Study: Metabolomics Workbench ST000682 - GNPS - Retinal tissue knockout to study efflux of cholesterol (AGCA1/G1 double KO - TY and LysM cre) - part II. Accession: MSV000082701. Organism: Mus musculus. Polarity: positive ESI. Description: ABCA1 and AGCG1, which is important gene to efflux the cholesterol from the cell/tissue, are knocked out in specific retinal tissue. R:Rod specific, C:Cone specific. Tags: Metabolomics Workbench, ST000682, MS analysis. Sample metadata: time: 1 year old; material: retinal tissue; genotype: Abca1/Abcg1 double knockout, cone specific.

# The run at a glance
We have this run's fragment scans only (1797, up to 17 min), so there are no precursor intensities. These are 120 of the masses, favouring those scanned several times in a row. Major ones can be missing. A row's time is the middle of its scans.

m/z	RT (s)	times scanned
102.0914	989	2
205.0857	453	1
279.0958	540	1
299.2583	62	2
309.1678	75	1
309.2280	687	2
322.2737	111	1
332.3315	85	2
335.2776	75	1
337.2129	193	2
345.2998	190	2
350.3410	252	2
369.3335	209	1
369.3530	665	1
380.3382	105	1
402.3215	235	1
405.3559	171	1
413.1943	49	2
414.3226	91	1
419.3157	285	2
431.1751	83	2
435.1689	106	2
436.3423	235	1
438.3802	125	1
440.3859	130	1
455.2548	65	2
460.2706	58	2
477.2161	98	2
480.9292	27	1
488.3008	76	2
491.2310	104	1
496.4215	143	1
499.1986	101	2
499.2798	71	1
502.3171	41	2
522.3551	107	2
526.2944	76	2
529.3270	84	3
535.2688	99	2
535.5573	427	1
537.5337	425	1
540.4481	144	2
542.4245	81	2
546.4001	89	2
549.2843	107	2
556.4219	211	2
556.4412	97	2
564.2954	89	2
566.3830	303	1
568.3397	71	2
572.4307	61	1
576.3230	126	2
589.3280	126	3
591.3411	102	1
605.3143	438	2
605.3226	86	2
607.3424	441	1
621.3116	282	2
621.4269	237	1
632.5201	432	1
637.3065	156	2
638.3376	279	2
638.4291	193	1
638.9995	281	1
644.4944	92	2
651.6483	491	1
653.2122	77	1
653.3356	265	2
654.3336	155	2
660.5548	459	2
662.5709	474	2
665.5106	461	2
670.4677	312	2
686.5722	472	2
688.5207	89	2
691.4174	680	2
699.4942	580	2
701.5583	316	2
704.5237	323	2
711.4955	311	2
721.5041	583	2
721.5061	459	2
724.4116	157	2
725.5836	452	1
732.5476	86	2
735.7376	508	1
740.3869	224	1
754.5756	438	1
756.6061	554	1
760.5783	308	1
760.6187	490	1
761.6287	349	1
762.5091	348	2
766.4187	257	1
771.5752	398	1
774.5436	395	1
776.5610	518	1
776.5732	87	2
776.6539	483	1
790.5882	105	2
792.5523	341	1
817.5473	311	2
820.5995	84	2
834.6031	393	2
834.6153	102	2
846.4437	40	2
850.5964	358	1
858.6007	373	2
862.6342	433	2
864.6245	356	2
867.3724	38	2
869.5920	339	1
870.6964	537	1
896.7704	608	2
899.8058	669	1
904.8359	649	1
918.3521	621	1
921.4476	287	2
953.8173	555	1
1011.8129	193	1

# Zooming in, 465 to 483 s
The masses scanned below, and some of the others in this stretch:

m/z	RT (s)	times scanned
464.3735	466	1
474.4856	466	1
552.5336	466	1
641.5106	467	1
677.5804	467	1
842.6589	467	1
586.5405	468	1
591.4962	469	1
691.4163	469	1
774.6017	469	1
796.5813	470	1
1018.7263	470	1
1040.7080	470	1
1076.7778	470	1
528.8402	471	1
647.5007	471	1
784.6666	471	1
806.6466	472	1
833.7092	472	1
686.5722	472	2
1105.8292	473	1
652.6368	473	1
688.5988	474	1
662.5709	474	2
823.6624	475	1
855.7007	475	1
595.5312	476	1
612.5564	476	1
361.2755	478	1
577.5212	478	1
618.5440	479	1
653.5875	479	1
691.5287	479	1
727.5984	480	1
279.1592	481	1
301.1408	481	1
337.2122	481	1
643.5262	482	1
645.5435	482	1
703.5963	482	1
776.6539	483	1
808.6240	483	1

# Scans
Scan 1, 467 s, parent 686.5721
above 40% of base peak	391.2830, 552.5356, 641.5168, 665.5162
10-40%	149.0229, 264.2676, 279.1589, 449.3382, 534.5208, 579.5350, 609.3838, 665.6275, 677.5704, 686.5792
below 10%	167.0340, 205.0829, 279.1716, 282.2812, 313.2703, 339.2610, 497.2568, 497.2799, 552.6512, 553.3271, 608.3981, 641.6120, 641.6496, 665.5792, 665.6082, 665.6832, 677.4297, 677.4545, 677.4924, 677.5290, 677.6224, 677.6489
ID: Best ion formula, uncertain: C43H76NO5+. Estimated probability 0.89. Class: Glycerolipids. A better scan would help confirm this.

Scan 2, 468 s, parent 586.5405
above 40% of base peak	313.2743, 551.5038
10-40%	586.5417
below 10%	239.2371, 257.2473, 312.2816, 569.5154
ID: The fragments point to diacylglycerol: DG 16:0_16:0, C35H68O5, [M+NH4]+.

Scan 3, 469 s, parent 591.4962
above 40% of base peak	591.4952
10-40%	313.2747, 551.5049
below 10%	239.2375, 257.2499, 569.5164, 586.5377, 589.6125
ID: Appears at about the same time as scan 2, and the two masses fit one molecule, C35H68O5, as [M+NH4]+ there and [M+Na]+ here. The ion is then C35H68NaO5+.

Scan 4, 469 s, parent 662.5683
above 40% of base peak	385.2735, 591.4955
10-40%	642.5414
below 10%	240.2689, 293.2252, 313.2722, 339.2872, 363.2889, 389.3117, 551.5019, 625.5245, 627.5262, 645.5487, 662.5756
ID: Best ion formula, uncertain: C41H76NO5+.

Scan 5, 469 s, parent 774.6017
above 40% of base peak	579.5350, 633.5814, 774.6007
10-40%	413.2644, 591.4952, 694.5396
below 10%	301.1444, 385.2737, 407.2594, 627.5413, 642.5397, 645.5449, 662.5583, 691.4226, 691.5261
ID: Lipid: PE 38:1 (C43H84NO8P, [M+H]+). Only the total of carbons and double bonds is known.

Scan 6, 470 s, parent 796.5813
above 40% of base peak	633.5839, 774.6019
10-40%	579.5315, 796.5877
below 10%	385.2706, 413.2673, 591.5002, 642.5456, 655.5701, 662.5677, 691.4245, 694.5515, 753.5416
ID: Appears at about the same time as scan 5, and together they fit one molecule, C43H84NO8P, as [M+H]+ there and [M+Na]+ here. The ion is then C43H84NNaO8P+.

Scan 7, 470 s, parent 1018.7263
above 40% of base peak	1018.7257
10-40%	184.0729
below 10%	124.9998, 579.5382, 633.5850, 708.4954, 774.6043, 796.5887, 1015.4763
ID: Probably PC 54:12, C62H100NO8P, as [M+H]+. Estimated probability 0.89.

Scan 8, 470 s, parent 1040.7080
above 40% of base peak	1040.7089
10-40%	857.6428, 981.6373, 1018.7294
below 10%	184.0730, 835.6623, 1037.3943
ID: Appears at about the same time as scan 7, and together they fit one molecule, C62H100NO8P, as [M+H]+ there and [M+Na]+ here. The ion is then C62H100NNaO8P+.

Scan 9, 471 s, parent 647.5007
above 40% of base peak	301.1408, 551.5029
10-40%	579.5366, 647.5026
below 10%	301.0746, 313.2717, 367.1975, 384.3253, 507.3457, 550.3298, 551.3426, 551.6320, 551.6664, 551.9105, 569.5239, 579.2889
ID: Likely inorganic or metal-containing ion. A better scan would help confirm this. Estimated probability 0.78.

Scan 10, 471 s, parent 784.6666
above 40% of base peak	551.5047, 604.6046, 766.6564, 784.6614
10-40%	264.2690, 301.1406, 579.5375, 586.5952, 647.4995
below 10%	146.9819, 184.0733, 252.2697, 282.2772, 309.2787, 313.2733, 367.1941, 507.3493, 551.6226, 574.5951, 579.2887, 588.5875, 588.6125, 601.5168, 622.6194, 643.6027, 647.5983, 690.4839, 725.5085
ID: Lipid: HexCer 18:1;O2/22:0 (C46H89NO8, [M+H]+).

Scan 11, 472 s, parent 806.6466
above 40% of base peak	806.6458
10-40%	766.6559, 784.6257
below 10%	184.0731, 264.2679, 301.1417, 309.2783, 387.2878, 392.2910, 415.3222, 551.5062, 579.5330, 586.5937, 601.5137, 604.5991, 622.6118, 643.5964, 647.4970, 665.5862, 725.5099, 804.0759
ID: Elutes with scan 10, and the two masses fit one molecule, C46H89NO8, as [M+H]+ there and [M+Na]+ here. The ion is then C46H89NNaO8+.

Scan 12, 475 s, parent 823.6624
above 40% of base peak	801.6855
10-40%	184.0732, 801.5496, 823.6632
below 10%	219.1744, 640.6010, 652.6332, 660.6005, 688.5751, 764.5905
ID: Best ion formula, uncertain: C46H93N2NaO6P+. Much of the strong signal is not assigned to this ion.

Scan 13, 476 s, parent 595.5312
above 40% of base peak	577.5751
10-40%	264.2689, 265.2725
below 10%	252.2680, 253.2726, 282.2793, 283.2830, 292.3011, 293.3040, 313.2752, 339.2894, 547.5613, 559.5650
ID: Best ion formula, uncertain: C37H71O5+. Much of the strong signal is not assigned to this ion.

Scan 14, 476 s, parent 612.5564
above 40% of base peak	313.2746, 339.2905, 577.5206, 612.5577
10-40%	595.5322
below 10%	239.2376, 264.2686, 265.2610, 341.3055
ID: The fragments point to diacylglycerol: DG 16:0_18:1, C37H70O5, [M+NH4]+.

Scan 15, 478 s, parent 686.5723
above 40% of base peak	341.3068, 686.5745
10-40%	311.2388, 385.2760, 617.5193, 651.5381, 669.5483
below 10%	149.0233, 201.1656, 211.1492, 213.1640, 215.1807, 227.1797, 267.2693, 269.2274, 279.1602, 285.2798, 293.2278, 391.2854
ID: [M+NH4]+ of DG 18:0_22:6, C43H72O5 (rule-based lipid annotation).

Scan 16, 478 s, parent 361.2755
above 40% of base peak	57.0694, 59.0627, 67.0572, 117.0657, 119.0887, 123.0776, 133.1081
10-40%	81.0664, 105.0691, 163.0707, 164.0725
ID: By mass alone: 117.0657 C4H9N2O2+, 105.0691 C8H9+, 57.0694 C4H9+.

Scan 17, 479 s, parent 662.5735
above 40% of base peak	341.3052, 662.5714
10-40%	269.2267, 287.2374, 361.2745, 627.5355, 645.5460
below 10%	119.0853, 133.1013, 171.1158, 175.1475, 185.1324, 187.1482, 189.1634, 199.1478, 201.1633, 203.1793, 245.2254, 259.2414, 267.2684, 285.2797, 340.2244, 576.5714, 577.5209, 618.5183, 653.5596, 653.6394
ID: DG 18:0_20:4, C41H72O5, [M+NH4]+; diacylglycerol by its class-specific fragments.

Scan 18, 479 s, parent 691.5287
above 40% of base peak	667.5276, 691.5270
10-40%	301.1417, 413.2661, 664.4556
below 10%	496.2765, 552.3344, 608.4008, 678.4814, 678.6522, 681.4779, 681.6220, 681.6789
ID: Ion formula C43H72NaO5+; adduct and structure open. This ion alone may not settle the call.

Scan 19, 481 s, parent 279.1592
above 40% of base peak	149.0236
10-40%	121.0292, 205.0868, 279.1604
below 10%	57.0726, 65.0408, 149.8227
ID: Likely formula C16H22O4 ([M+H]+, ion C16H23O4+). Estimated probability 0.97. Class: Benzene and substituted derivatives.
Ranked candidates for C16H22O4 [M+H]+:
- Octyl hydrogen phthalate, CCCCCCCCOC(=O)c1ccccc1C(=O)O (0.49)
- Dibutyl phthalate, CCCCOC(=O)c1ccccc1C(=O)OCCCC (0.12)
- Diisobutyl phthalate, CC(C)COC(=O)c1ccccc1C(=O)OCC(C)C (0.03)
- none of these (0.36)

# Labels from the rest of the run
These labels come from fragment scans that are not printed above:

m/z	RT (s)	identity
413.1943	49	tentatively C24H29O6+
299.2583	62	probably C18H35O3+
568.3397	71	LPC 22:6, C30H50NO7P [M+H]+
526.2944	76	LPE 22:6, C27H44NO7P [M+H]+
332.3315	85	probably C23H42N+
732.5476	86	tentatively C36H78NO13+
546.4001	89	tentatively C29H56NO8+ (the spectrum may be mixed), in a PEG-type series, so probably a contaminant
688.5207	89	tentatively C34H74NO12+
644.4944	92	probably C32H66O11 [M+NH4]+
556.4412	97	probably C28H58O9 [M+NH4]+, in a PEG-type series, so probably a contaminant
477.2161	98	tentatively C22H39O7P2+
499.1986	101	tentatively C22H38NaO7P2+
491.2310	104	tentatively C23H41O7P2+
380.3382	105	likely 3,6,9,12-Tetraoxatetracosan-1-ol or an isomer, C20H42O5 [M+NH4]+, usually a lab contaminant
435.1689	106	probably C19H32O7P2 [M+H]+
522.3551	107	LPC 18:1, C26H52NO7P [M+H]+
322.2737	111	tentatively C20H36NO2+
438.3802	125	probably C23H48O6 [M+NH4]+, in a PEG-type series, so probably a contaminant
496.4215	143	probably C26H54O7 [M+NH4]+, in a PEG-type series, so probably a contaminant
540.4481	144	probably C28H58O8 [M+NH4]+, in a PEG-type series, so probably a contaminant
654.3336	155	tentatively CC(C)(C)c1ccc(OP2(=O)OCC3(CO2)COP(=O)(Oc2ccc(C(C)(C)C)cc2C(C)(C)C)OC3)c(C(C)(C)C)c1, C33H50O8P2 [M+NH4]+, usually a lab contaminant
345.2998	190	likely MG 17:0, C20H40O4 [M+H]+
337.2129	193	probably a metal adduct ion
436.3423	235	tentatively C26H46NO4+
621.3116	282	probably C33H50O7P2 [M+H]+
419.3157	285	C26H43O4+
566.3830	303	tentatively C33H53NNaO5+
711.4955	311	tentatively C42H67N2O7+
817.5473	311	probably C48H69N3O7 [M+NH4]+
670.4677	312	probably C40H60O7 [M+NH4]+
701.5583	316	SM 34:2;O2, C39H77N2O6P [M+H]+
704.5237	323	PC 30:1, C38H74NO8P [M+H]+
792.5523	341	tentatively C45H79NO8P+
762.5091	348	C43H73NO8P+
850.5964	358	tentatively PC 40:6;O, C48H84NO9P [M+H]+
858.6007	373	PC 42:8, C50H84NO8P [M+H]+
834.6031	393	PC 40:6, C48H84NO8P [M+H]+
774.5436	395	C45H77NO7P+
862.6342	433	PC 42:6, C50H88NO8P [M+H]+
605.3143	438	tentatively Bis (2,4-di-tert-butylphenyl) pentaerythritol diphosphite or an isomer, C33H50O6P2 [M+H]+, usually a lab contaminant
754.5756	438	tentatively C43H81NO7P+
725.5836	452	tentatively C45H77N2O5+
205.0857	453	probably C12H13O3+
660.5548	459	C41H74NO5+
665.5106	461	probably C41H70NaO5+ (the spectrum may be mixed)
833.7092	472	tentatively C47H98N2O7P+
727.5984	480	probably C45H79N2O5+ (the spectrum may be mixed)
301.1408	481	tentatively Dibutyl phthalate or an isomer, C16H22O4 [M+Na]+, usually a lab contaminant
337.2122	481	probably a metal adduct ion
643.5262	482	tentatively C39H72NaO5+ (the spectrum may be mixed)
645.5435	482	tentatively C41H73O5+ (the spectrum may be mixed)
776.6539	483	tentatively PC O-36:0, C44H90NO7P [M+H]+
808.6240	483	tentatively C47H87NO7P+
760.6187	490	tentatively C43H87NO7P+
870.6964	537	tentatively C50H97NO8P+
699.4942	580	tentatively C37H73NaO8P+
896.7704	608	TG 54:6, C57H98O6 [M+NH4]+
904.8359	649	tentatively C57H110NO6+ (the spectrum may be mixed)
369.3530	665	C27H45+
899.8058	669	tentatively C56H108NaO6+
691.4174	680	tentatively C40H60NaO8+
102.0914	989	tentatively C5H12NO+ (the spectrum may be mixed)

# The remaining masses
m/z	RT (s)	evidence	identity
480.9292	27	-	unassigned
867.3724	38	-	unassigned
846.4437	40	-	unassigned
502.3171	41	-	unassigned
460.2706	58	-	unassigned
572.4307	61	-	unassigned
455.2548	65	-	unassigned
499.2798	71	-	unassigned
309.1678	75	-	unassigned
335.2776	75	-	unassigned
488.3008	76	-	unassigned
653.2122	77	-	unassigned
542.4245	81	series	likely an ethoxylated polymer, in a series with steps of C2H4O
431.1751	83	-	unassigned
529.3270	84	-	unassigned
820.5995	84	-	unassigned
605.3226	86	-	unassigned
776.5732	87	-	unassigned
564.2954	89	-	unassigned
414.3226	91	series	likely an ethoxylated polymer, in a series with steps of C2H4O
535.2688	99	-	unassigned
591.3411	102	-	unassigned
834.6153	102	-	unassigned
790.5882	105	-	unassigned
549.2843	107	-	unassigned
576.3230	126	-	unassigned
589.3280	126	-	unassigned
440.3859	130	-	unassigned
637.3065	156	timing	probably [M+H]+ of the molecule that gives 654.3336 (C33H50O8P2), usually a lab contaminant
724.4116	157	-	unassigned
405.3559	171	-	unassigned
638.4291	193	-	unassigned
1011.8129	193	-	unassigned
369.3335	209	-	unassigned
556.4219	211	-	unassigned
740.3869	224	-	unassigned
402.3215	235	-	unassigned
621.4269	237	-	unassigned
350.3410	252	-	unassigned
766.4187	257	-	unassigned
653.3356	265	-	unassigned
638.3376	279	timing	probably [M+NH4]+ of the molecule that gives 621.3116 (C33H50O7P2)
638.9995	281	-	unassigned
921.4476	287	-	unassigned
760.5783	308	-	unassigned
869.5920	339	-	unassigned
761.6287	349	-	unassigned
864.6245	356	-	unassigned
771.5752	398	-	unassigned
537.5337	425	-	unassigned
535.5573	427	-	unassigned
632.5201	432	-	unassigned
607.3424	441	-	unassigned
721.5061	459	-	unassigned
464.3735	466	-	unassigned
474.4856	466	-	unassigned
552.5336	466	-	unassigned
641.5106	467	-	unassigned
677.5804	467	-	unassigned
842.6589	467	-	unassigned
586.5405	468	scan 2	DG 16:0_16:0, C35H68O5 [M+NH4]+
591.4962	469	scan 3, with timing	probably [M+Na]+ of the molecule that gives 586.5405 (DG 16:0_16:0)
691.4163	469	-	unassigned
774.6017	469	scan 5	PE 38:1, C43H84NO8P [M+H]+
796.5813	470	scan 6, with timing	probably [M+Na]+ of the molecule that gives 774.6017 (PE 38:1)
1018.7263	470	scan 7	likely PC 54:12, C62H100NO8P [M+H]+
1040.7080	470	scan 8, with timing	probably [M+Na]+ of the molecule that gives 1018.7263 (likely PC 54:12)
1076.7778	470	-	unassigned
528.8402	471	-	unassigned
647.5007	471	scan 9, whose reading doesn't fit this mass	unassigned
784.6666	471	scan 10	HexCer 18:1;O2/22:0, C46H89NO8 [M+H]+
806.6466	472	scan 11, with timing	probably [M+Na]+ of the molecule that gives 784.6666 (HexCer 18:1;O2/22:0)
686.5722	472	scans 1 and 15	DG 18:0_22:6, C43H72O5 [M+NH4]+
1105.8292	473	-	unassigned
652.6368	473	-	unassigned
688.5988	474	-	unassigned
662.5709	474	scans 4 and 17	DG 18:0_20:4, C41H72O5 [M+NH4]+
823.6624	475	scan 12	tentatively C46H93N2NaO6P+ (the spectrum may be mixed)
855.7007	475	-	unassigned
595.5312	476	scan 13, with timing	probably [M+H]+ of the molecule that gives 612.5564 (DG 16:0_18:1)
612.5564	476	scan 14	DG 16:0_18:1, C37H70O5 [M+NH4]+
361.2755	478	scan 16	unassigned
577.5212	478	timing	probably [M+H-H2O]+ of the molecule that gives 612.5564 (DG 16:0_18:1)
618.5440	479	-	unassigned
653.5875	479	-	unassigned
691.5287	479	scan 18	probably C43H72NaO5+
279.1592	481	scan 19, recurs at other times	probably C16H22O4 [M+H]+ (perhaps background, or a peak's tail)
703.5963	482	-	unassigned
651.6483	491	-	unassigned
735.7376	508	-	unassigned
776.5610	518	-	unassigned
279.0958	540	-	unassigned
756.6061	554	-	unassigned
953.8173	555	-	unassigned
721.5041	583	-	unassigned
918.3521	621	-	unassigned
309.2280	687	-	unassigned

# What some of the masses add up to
- At 155 s, 2 masses probably come from one molecule, tentatively CC(C)(C)c1ccc(OP2(=O)OCC3(CO2)COP(=O)(Oc2ccc(C(C)(C)C)cc2C(C)(C)C)OC3)c(C(C)(C)C)c1 (C33H50O8P2), usually a lab contaminant: 654.3336 [M+NH4]+ and 637.3065 [M+H]+.
- At 282 s, 2 masses probably come from one molecule, C33H50O7P2: 621.3116 [M+H]+ and 638.3376 [M+NH4]+.
- At 468 s, 2 masses probably come from one molecule, DG 16:0_16:0 (C35H68O5): 586.5405 [M+NH4]+ and 591.4962 [M+Na]+.
- At 469 s, 2 masses probably come from one molecule, PE 38:1 (C43H84NO8P): 774.6017 [M+H]+ and 796.5813 [M+Na]+.
- At 470 s, 2 masses probably come from one molecule, likely PC 54:12 (C62H100NO8P): 1018.7263 [M+H]+ and 1040.7080 [M+Na]+.
- At 471 s, 2 masses probably come from one molecule, HexCer 18:1;O2/22:0 (C46H89NO8): 784.6666 [M+H]+ and 806.6466 [M+Na]+.
- At 476 s, 3 masses probably come from one molecule, DG 16:0_18:1 (C37H70O5): 612.5564 [M+NH4]+, 595.5312 [M+H]+ and 577.5212 [M+H-H2O]+.